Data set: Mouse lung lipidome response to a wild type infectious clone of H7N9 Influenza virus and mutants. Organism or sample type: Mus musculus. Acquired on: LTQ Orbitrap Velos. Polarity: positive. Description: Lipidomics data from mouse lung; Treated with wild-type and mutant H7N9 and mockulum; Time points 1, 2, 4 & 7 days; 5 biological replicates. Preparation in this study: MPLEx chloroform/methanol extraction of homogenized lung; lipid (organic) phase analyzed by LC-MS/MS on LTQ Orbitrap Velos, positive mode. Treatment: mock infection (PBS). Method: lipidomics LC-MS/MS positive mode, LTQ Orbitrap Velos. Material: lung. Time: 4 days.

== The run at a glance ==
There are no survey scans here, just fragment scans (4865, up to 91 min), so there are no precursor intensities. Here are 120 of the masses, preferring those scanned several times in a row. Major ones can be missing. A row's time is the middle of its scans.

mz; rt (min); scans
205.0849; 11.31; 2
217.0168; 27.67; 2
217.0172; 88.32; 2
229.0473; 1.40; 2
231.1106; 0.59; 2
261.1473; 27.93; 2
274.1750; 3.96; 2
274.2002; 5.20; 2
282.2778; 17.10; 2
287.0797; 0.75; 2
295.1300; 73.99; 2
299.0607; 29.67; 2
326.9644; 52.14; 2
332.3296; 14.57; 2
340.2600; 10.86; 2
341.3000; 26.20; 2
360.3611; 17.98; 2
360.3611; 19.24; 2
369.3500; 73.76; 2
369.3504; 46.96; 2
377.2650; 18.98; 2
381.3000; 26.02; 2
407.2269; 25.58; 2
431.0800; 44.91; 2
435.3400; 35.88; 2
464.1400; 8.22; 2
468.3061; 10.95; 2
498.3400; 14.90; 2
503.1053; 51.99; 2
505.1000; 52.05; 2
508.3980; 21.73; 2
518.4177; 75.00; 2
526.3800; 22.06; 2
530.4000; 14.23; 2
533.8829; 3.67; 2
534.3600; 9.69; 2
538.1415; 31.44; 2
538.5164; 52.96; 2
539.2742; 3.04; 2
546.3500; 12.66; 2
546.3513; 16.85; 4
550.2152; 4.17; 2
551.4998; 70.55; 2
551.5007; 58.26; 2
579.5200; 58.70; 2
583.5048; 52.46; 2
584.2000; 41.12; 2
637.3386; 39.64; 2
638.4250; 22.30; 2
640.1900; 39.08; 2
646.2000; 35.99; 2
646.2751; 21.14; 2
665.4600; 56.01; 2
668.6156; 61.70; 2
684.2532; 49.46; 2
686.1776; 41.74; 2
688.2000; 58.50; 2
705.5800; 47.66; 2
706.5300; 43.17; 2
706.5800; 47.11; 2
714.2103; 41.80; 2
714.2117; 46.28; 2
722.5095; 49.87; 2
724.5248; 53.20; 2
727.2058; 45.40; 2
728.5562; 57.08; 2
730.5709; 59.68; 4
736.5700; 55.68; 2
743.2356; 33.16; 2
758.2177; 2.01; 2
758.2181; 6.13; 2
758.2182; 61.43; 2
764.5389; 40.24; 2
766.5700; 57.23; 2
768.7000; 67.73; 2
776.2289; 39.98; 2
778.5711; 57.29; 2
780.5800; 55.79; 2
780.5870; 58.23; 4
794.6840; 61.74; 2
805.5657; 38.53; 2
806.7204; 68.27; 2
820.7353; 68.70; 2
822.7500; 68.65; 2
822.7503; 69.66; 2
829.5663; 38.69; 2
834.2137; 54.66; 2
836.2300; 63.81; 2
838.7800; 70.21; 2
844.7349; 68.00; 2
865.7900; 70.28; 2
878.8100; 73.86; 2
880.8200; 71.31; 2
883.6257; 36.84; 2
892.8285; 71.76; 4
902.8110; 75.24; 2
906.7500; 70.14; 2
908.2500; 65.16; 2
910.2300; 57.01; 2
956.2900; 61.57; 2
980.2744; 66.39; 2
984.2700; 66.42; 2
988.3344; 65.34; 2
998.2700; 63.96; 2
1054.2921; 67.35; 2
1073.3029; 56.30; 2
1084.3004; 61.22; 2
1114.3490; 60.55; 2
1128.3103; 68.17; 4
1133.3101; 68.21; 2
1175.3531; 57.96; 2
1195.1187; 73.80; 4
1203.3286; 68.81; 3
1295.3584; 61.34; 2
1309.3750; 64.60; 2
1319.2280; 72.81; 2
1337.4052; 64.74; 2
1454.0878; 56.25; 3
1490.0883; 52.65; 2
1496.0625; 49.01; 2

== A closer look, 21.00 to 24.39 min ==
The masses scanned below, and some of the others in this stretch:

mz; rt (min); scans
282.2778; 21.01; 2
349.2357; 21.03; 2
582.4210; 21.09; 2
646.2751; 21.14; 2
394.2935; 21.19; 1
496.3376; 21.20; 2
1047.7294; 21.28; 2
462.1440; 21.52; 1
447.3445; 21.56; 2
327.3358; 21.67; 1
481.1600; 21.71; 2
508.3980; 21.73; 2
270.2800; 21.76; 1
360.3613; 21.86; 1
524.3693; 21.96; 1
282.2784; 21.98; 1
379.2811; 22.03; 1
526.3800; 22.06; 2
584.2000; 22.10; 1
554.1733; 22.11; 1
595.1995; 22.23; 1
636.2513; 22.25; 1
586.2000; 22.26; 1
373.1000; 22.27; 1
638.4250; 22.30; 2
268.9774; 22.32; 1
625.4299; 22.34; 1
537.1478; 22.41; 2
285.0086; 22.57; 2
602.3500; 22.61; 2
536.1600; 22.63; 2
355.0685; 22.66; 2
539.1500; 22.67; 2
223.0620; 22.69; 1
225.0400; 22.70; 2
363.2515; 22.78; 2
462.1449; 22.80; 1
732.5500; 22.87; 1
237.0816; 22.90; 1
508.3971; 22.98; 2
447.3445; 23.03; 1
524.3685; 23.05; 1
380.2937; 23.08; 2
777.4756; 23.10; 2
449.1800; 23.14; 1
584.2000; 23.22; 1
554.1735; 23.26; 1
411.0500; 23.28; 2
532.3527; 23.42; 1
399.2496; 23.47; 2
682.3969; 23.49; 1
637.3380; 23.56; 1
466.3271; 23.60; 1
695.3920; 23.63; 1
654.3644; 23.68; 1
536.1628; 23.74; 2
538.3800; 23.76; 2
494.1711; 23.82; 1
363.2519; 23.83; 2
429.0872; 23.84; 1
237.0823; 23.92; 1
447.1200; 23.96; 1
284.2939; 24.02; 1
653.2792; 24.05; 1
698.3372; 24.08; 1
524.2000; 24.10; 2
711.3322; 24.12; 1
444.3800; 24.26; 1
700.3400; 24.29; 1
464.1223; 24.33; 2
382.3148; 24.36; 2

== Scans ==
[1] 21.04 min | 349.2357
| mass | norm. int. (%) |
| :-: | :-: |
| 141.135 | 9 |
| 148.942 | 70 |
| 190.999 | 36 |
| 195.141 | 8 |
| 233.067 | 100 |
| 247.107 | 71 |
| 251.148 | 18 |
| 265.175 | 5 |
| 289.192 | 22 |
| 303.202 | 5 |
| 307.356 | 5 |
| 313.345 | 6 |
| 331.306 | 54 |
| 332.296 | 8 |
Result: Composition C21H33O4+; not identified further. A better scan would help confirm this. Some main peaks are unassigned, so the spectrum may be mixed.

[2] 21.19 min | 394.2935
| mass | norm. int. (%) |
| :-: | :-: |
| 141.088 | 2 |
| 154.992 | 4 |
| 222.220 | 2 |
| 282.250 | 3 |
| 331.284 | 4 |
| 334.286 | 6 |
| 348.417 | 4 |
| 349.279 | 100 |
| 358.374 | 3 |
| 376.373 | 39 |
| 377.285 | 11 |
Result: Tentative composition C23H40NO4+. Some main peaks are unassigned, so the spectrum may be mixed.

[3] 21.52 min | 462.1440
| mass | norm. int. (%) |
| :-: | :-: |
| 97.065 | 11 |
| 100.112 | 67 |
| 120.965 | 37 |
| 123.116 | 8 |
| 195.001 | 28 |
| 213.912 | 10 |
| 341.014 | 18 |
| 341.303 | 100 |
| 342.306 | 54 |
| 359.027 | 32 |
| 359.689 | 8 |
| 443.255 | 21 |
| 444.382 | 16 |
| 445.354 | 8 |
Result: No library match. No formula scored well. Small ions: 100.112 C6H14N+, 97.065 C6H9O+.

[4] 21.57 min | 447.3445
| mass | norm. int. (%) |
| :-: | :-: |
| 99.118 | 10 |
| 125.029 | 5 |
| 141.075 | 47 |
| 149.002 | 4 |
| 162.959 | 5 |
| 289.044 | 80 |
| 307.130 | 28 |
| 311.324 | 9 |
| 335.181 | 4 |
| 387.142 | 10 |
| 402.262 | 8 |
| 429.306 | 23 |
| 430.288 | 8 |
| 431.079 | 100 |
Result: Tentative composition C28H47O4+. Some main peaks are unassigned, so the spectrum may be mixed.

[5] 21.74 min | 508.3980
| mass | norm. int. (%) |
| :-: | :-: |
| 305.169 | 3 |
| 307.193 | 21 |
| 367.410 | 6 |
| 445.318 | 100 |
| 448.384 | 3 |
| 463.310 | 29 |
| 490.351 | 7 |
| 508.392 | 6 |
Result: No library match. Tentative formulas, best first: C30H54NO5+ 0.21.

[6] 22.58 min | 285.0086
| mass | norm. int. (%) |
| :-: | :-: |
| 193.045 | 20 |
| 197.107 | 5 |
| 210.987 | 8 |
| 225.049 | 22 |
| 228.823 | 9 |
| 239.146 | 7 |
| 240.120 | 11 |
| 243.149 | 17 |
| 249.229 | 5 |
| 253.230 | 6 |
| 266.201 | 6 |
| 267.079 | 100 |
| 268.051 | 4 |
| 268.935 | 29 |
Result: Reads as inorganic or metal-containing ion. A better scan would help confirm this. Estimated probability 0.78.

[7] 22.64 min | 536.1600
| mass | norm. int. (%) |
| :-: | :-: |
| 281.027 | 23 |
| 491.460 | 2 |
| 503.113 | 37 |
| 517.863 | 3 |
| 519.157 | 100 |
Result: Reads as siloxane background ion. A better scan would help confirm this. Estimated probability 0.93.

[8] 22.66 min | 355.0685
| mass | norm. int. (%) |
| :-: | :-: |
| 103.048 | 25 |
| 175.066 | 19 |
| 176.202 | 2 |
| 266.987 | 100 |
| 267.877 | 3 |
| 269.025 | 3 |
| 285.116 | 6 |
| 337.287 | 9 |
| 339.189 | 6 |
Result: Reads as siloxane background ion. A better scan would help confirm this. Estimated probability 0.93.

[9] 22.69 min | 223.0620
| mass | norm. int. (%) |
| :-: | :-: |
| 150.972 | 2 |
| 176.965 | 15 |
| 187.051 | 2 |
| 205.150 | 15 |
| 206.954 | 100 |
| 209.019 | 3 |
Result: Reads as siloxane background ion. A better scan would help confirm this. Estimated probability 0.93.

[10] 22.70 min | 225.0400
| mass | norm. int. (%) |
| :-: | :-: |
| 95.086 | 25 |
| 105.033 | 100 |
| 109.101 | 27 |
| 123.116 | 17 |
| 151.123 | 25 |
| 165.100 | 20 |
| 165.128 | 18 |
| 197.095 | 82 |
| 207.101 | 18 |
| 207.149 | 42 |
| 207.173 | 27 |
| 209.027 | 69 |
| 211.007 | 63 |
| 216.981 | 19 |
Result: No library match. No formula scored well.

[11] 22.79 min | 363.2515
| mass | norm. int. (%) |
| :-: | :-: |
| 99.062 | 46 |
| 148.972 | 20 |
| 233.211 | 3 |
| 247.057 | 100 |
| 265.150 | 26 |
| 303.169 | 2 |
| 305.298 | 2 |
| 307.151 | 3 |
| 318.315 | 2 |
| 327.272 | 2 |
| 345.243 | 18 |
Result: Composition C22H35O4+; not identified further. A better scan would help confirm this. Some main peaks are unassigned, so the spectrum may be mixed.

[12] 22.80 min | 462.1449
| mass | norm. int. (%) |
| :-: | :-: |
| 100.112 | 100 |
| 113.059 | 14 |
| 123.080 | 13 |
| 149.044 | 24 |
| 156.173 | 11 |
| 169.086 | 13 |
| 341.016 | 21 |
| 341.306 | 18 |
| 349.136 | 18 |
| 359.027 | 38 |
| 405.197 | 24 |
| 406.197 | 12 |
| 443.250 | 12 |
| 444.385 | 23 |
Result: Reads as siloxane background ion. Estimated probability 0.95.

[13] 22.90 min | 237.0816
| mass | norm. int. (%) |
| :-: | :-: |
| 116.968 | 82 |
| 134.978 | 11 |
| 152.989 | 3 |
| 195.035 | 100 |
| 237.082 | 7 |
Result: Reads as inorganic or metal-containing ion. Estimated probability 0.93.

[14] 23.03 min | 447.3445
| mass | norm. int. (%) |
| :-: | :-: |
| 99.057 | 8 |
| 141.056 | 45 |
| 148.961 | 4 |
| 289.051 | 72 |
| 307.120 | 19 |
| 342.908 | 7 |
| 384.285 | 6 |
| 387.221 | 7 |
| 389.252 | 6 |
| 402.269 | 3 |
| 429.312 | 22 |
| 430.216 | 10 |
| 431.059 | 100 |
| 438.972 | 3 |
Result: Tentative composition C28H47O4+. A better scan would help confirm this. Some main peaks are unassigned, so the spectrum may be mixed.

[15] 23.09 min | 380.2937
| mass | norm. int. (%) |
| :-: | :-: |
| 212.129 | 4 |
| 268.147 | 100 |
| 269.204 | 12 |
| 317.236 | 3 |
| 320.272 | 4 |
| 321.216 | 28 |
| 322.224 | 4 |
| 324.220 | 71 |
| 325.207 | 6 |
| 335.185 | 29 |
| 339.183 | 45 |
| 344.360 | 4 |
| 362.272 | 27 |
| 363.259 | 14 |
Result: Composition C26H38NO+; not identified further. A better scan would help confirm this. Some main peaks are unassigned, so the spectrum may be mixed.

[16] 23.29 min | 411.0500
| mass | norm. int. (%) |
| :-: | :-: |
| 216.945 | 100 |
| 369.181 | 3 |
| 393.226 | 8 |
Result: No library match. Tentative formulas, best first: C12H15N2O14+ 0.21.

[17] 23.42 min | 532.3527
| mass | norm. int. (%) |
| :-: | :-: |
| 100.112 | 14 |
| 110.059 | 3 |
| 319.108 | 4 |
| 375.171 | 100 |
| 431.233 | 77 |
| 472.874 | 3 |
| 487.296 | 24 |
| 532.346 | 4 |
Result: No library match. No formula scored well. Losses from the precursor: C2H7N to 487.296. Small ions: 100.112 C6H14N+.

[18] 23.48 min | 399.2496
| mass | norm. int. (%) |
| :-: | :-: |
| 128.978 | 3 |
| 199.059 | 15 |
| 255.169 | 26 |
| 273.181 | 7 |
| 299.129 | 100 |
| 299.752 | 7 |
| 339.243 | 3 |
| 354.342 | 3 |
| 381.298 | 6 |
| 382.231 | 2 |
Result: Composition C18H40O7P+; not identified further. A better scan would help confirm this. Some main peaks are unassigned, so the spectrum may be mixed.

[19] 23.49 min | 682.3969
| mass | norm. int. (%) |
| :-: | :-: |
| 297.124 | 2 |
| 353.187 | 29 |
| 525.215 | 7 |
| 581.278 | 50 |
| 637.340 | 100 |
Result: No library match. No formula scored well. Losses from the precursor: C2H7N to 637.340.

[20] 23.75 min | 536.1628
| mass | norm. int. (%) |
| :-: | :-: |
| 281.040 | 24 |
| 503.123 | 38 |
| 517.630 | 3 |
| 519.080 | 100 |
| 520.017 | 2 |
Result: Reads as siloxane background ion. A better scan would help confirm this. Estimated probability 0.93.

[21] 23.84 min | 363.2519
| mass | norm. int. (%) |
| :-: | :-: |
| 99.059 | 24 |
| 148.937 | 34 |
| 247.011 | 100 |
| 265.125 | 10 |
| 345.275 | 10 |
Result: Composition C22H35O4+; not identified further. A better scan would help confirm this. Some main peaks are unassigned, so the spectrum may be mixed.

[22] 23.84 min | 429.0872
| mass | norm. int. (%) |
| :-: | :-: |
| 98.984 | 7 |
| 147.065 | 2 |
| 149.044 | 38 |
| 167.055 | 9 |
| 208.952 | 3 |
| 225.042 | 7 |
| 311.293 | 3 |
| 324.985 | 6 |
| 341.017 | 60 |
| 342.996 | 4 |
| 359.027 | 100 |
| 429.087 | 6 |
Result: Reads as siloxane background ion. Estimated probability 0.95.

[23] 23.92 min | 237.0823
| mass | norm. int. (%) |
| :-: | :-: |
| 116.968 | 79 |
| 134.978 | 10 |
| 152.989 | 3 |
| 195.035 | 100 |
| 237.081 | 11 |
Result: Reads as inorganic or metal-containing ion. Estimated probability 0.93.

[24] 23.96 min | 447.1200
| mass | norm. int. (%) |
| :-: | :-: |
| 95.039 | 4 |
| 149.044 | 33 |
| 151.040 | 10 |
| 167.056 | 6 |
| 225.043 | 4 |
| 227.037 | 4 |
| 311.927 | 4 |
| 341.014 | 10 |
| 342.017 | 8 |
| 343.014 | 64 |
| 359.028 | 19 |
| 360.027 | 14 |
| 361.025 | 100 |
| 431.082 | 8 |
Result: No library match. Tentative formulas, best first: C21H23N2O7S+ 0.40. Small ions: 167.056 C6H7N4O2+, 149.044 C5H9O5+.

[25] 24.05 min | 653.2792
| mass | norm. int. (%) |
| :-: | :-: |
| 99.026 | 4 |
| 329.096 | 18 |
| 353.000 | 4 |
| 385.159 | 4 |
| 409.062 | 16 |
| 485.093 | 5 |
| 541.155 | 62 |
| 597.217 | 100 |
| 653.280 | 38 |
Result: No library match. Tentative formulas, best first: C36H42N2NaO8+ 0.14. Losses from the precursor: C4H8 to 597.217.

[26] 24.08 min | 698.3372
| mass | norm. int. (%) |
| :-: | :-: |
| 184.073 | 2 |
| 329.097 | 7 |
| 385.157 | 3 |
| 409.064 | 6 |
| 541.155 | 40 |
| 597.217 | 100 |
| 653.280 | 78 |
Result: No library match. Tentative formulas, best first: C38H49N3NaO8+ 0.11. Losses from the precursor: C2H7N to 653.280.

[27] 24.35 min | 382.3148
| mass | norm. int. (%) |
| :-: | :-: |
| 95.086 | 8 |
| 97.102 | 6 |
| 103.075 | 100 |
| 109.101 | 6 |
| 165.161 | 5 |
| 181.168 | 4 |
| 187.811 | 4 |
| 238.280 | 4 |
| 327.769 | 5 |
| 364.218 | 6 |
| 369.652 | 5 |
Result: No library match. No formula scored well. Small ions: 109.101 C8H13+, 103.075 C5H11O2+, 95.086 C7H11+.

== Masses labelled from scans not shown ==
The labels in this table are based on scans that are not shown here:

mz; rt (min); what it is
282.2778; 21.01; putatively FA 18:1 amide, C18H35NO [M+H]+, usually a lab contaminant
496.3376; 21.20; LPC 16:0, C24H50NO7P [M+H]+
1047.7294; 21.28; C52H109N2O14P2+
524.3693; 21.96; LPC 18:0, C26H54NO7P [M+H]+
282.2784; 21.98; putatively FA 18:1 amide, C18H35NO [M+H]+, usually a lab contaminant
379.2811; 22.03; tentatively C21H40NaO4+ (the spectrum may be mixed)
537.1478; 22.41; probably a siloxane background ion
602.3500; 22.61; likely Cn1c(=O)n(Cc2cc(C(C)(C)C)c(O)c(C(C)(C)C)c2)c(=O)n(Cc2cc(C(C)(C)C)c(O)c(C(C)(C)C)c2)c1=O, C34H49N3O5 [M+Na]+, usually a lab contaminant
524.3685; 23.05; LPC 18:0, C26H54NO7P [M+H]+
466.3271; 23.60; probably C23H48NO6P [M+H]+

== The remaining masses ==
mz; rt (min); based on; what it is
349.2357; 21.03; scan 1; probably C21H33O4+ (the spectrum may be mixed)
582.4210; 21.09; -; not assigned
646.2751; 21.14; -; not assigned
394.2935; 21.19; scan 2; tentatively C23H40NO4+ (the spectrum may be mixed)
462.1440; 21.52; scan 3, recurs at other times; not assigned (perhaps background, or a peak's tail)
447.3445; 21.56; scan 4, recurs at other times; tentatively C28H47O4+ (the spectrum may be mixed) (perhaps background, or a peak's tail)
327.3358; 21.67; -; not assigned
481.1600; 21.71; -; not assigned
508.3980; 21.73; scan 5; not assigned
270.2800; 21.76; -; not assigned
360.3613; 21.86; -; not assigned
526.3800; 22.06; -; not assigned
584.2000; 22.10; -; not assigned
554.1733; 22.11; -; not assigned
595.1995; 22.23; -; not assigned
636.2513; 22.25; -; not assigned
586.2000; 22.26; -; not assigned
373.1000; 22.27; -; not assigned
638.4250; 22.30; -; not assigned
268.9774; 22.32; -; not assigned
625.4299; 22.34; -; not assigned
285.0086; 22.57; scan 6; probably an inorganic or metal-containing ion
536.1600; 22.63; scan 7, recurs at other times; probably a siloxane background ion (perhaps background, or a peak's tail)
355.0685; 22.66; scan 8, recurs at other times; probably a siloxane background ion (perhaps background, or a peak's tail)
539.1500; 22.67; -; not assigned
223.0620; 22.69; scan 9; probably a siloxane background ion
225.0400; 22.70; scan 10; not assigned
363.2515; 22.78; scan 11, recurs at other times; probably C22H35O4+ (the spectrum may be mixed) (perhaps background, or a peak's tail)
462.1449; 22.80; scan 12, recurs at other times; probably a siloxane background ion (perhaps background, or a peak's tail)
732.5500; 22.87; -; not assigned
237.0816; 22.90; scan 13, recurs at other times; probably an inorganic or metal-containing ion (perhaps background, or a peak's tail)
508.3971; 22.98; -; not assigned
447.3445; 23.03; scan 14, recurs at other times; tentatively C28H47O4+ (the spectrum may be mixed) (perhaps background, or a peak's tail)
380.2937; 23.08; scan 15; probably C26H38NO+ (the spectrum may be mixed)
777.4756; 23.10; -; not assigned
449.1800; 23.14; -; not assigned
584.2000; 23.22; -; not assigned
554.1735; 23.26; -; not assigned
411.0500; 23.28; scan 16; not assigned
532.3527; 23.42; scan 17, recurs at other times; not assigned (perhaps background, or a peak's tail)
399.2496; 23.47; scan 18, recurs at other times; probably C18H40O7P+ (the spectrum may be mixed) (perhaps background, or a peak's tail)
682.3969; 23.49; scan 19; not assigned
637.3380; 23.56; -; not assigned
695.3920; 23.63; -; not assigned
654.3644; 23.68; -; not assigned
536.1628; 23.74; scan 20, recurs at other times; probably a siloxane background ion (perhaps background, or a peak's tail)
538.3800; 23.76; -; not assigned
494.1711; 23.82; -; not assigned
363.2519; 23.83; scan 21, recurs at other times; probably C22H35O4+ (the spectrum may be mixed) (perhaps background, or a peak's tail)
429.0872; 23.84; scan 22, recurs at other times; probably a siloxane background ion (perhaps background, or a peak's tail)
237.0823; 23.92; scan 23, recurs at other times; probably an inorganic or metal-containing ion (perhaps background, or a peak's tail)
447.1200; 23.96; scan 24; not assigned
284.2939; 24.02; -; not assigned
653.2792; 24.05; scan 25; not assigned
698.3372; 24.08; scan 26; not assigned
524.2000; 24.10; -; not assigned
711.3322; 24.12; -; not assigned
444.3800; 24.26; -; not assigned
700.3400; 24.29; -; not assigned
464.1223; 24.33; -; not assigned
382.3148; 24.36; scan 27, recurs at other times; not assigned (perhaps background, or a peak's tail)